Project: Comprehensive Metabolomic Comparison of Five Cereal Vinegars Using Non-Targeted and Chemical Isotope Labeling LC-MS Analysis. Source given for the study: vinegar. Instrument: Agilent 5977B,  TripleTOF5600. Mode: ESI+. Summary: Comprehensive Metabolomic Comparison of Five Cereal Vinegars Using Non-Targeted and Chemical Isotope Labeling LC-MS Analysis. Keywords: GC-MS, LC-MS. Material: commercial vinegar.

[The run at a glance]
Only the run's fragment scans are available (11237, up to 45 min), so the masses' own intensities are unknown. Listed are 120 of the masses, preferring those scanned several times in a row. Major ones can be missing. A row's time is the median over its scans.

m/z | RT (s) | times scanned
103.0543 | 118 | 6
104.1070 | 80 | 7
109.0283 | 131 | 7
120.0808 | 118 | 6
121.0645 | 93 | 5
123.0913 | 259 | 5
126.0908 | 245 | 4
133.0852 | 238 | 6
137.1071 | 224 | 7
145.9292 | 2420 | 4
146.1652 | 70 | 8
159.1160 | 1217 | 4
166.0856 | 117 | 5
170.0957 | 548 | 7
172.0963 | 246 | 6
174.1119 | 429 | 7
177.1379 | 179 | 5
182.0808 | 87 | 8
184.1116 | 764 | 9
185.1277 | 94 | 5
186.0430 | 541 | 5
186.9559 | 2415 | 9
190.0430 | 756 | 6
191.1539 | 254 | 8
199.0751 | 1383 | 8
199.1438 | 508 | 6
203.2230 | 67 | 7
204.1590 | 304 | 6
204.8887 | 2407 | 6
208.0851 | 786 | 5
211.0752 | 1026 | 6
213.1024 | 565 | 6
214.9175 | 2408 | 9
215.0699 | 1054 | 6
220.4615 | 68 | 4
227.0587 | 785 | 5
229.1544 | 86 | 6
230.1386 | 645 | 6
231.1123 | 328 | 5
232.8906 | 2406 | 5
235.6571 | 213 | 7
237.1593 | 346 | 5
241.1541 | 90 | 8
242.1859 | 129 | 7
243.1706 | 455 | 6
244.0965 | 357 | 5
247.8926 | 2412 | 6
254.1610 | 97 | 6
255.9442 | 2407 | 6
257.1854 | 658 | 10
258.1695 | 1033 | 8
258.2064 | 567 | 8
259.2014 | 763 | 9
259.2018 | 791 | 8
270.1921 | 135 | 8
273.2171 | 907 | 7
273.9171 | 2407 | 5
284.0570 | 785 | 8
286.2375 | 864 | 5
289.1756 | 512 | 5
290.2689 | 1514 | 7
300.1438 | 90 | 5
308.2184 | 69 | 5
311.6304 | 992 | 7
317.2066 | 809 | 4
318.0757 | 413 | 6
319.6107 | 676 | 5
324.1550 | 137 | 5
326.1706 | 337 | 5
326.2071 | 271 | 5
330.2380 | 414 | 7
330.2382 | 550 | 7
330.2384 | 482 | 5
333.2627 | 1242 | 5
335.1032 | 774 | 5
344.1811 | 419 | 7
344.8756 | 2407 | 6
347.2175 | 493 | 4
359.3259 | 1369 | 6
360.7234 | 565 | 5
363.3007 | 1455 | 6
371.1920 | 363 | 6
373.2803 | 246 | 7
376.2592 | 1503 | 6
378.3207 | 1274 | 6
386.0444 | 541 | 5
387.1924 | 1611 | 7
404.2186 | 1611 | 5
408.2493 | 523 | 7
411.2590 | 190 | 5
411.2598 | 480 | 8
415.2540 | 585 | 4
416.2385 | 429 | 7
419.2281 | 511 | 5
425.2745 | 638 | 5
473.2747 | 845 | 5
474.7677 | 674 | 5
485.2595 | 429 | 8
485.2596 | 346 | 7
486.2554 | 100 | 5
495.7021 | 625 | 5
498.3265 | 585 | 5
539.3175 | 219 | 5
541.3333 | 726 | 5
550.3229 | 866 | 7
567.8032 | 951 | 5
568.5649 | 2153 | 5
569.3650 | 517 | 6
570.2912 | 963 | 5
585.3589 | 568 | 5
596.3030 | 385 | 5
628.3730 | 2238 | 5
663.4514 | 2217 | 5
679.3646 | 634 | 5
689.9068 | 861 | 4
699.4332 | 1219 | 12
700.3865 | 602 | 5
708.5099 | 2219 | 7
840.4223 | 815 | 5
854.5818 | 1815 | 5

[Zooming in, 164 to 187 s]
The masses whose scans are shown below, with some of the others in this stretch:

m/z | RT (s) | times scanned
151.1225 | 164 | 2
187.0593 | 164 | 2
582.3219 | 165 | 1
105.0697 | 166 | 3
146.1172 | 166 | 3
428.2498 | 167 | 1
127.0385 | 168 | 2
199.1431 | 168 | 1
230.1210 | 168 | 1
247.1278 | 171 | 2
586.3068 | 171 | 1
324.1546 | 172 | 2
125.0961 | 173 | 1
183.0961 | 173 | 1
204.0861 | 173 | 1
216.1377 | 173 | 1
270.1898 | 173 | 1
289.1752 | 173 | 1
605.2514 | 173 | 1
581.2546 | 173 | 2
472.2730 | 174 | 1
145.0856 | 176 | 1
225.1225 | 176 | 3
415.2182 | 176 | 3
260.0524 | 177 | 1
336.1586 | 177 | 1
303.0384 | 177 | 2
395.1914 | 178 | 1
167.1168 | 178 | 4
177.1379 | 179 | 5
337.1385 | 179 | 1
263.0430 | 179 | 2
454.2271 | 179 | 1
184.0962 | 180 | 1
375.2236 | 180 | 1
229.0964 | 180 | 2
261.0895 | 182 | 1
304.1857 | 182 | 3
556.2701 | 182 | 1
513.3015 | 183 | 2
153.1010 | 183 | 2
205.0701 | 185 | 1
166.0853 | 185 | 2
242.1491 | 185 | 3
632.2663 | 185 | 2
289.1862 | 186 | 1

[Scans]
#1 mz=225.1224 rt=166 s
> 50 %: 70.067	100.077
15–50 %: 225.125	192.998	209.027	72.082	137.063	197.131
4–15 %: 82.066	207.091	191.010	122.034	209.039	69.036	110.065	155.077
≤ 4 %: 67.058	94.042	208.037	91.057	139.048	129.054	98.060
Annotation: C11H17N2O3+; most likely C11H16N2O3 as [M+H]+. No structure assigned. Much of the strong signal is not assigned to this ion.

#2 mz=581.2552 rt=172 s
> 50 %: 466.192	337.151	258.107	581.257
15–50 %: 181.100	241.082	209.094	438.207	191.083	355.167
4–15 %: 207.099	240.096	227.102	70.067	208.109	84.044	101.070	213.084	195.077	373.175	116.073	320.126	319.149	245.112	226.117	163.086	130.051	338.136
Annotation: C25H37N6O10+; most likely C25H36N6O10 as [M+H]+. No structure assigned.
Fragment ions:
- m/z 581.257 C25H37N6O10+ precursor
- m/z 466.192 C20H28N5O8+
- m/z 438.207 C17H32N3O10+
- m/z 373.175 C20H25N2O5+
- m/z 355.167 C20H23N2O4+
- m/z 338.136 C15H20N3O6+
- m/z 320.126 C15H18N3O5+
- m/z 227.102 C10H15N2O4+
- m/z 213.084 C4H13N4O6+
- m/z 209.094 C10H13N2O3+
- m/z 208.109 C10H14N3O2+
- m/z 195.077 C9H11N2O3+
- m/z 130.051 C5H8NO3+
- m/z 101.070 C4H9N2O+
- m/z 84.044 C4H6NO+

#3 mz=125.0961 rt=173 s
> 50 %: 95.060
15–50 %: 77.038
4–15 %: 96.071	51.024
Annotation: C8H13O+; most likely C8H12O as [M+H]+. No structure assigned. Much of the strong signal is not assigned to this ion.

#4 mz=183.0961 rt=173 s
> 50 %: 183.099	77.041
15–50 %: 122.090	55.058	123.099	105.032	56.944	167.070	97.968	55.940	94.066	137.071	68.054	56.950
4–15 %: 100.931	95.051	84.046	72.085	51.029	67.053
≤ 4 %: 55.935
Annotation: By mass alone: 94.066 C6H8N+. No formula scored well. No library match.

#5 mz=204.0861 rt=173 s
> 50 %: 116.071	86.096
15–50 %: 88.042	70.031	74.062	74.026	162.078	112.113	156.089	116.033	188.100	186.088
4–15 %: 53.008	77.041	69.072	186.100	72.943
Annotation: Composition C8H14NO5+; not identified further. A better scan would help confirm this. Much of the strong signal is not assigned to this ion.

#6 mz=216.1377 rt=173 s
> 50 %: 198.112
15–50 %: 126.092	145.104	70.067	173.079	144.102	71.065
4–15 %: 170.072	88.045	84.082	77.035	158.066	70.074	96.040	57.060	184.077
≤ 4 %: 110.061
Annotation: By mass alone: 126.092 C7H12NO+, 84.082 C5H10N+. No formula scored well. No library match.

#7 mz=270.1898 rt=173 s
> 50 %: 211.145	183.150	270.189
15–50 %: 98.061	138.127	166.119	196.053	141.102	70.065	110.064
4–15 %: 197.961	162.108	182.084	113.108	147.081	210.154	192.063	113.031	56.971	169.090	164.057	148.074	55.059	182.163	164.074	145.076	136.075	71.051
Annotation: By mass alone: 113.108 C6H13N2+, 98.061 C5H8NO+, 70.065 C4H8N+. No formula scored well. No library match.

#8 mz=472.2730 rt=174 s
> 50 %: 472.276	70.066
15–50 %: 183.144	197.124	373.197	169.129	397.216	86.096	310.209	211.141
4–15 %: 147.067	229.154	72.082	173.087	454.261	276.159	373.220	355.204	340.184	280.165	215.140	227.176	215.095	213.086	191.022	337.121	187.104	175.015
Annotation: By mass alone: 86.096 C5H12N+, 72.082 C4H10N+, 70.066 C4H8N+. No formula scored well. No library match.

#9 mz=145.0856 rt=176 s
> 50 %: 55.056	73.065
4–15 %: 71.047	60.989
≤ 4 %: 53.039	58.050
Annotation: Best ion formula, uncertain: C7H13O3+. The call may need more than this one scan. Much of the strong signal is not assigned to this ion.

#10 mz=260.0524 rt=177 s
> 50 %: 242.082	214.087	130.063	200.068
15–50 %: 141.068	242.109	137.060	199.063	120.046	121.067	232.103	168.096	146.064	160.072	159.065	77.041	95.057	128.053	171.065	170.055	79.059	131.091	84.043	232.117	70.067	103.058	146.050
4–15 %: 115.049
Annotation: Composition C11H11NNaO5+; not identified further. Another ion of the same compound would help confirm this.

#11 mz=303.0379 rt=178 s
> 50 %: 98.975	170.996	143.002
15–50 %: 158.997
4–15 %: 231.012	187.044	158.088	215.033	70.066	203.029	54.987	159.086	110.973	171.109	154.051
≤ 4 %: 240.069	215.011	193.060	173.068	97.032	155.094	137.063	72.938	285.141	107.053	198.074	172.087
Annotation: Mass differences fit C5H8O4 to 170.996. By mass alone: 70.066 C4H8N+. No formula scored well. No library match.

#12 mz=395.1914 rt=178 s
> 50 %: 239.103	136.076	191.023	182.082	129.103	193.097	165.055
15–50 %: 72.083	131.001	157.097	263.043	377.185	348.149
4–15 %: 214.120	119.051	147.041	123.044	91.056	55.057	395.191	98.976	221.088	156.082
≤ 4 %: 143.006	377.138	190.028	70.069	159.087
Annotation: C18H27N4O6+; most likely C18H26N4O6 as [M+H]+. No structure assigned. Class: Polypeptides.
Fragment ions:
- m/z 395.191 C18H27N4O6+ precursor
- m/z 377.185 C18H25N4O5+ (H2O lost)
- m/z 263.043 C12H9NO6+•
- m/z 239.103 C11H15N2O4+
- m/z 221.088 C6H13N4O5+
- m/z 193.097 C10H13N2O2+
- m/z 182.082 C9H12NO3+
- m/z 165.055 C9H9O3+
- m/z 157.097 C7H13N2O2+
- m/z 156.082 C11H10N+
- m/z 136.076 C8H10NO+
- m/z 129.103 C6H13N2O+
- m/z 123.044 C7H7O2+
Possible structures for C18H26N4O6 [M+H]+ (probability):
- CC(C)C(NC(=O)CN)C(=O)NCC(=O)NC(Cc1ccc(O)cc1)C(=O)O (in silico): 0.14
- something else: 0.86

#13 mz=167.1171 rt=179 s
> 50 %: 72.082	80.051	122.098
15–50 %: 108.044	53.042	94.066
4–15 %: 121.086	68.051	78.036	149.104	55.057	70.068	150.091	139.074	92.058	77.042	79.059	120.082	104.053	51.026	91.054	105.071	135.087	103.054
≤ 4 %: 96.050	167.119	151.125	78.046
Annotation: Best ion formula, uncertain: C9H15N2O+. Another ion of the same compound would help confirm this.

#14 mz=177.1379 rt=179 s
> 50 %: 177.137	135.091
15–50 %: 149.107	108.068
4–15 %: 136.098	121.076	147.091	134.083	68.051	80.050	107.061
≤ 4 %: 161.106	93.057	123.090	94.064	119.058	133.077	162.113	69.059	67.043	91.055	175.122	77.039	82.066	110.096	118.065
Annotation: Mass differences fit C2H4 to 149.107, C3H6 to 135.091, C4H8 to 121.076. Ranked ion formulas (unconfirmed): C11H17N2+, score 0.76. The first would be C11H16N2 as [M+H]+. Assuming C11H17N2+: peaks explained: 149.107 C9H13N2+, 135.091 C8H11N2+, 133.077 C8H9N2+, 121.076 C7H9N2+, 107.061 C6H7N2+, 80.050 C5H6N+. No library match.

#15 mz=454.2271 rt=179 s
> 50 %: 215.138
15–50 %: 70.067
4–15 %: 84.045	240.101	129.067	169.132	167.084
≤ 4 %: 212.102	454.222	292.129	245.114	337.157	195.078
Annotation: C20H32N5O7+; most likely C20H31N5O7 as [M+H]+. No structure assigned. Class: Polypeptides.
Fragment ions:
- m/z 129.067 C5H9N2O2+
- m/z 84.045 C4H6NO+
Possible structures for C20H31N5O7 [M+H]+ (probability):
- CC(C)C(NC(=O)C1CCCN1C(=O)C(CCC(N)=O)NC(=O)C1CCC(=O)N1)C(=O)O (in silico): 0.14
- something else: 0.86

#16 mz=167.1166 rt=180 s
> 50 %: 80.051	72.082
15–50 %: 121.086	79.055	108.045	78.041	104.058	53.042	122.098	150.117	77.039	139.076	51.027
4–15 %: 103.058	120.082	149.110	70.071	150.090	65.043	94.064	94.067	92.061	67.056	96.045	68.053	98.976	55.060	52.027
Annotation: Mass differences fit C3H9N to 108.045. By mass alone: 121.086 C5H13O3+, 96.045 C5H6NO+, 77.039 C6H5+. No formula scored well. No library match.

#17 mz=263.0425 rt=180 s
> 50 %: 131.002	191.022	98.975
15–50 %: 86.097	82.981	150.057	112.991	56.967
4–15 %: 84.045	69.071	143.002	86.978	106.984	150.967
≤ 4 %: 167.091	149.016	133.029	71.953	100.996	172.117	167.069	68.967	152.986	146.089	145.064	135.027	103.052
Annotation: Mass differences fit C5H8O4 to 131.002, C6H12O6 to 82.981. By mass alone: 84.045 C4H6NO+, 69.071 C5H9+. No formula scored well. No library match.

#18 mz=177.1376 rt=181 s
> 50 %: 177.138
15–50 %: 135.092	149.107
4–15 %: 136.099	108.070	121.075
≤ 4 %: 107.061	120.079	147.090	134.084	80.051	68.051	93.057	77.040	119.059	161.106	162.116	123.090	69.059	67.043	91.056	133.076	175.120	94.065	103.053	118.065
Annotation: C11H17N2+; most likely C11H16N2 as [M+H]+. No structure assigned.
Fragment ions:
- m/z 177.138 C11H17N2+ precursor
- m/z 149.107 C9H13N2+ (C2H4 lost)
- m/z 136.099 C8H12N2+•
- m/z 135.092 C8H11N2+ (C3H6 lost)
- m/z 121.075 C7H9N2+ (C4H8 lost)
- m/z 107.061 C6H7N2+ (C5H10 lost)
Possible structures for C11H16N2 [M+H]+ (probability):
- 1,2,3,4,6,7,8,9-octahydropyrido[1,2-a]benzimidazole, C1CCc2c(nc3n2CCCC3)C1: 0.16
- something else: 0.84

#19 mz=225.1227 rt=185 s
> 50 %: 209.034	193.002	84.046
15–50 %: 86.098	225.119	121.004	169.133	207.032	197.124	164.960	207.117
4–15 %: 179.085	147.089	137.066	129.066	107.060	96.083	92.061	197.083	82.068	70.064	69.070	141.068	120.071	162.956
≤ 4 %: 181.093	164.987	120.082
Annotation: C11H17N2O3+; most likely C11H16N2O3 as [M+H]+. No structure assigned. Much of the strong signal is not assigned to this ion.

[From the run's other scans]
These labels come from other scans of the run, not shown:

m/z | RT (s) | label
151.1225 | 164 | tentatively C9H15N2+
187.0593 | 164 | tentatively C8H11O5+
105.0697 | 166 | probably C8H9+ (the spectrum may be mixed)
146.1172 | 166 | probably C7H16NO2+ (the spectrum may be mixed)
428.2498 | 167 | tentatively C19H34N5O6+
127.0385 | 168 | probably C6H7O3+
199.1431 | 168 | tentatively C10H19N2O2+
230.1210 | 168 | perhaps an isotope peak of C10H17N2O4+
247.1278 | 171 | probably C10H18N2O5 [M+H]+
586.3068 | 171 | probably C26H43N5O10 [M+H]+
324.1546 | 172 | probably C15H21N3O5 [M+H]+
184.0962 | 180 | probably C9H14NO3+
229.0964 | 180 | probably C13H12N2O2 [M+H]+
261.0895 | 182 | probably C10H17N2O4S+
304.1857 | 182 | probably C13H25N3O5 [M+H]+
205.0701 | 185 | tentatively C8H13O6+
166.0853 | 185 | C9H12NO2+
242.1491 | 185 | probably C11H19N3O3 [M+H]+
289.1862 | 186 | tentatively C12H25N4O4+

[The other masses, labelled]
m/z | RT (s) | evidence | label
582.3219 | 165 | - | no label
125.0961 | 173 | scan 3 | probably C8H12O [M+H]+ (the spectrum may be mixed)
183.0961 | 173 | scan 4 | no label
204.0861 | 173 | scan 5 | probably C8H14NO5+ (the spectrum may be mixed)
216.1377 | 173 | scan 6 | no label
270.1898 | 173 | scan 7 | no label
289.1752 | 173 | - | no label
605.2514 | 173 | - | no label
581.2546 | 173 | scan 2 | probably C25H36N6O10 [M+H]+
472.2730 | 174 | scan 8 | no label
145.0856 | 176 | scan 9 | tentatively C7H13O3+ (the spectrum may be mixed)
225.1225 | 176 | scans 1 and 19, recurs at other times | probably C11H16N2O3 [M+H]+ (the spectrum may be mixed) (perhaps background, or a peak's tail)
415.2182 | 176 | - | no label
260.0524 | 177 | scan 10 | probably C11H11NNaO5+
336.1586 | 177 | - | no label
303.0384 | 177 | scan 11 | no label
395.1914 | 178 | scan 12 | probably C18H26N4O6 [M+H]+
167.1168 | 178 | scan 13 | tentatively C9H15N2O+
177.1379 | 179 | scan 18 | probably C11H16N2 [M+H]+
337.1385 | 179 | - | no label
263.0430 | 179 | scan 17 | no label
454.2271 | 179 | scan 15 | probably C20H31N5O7 [M+H]+
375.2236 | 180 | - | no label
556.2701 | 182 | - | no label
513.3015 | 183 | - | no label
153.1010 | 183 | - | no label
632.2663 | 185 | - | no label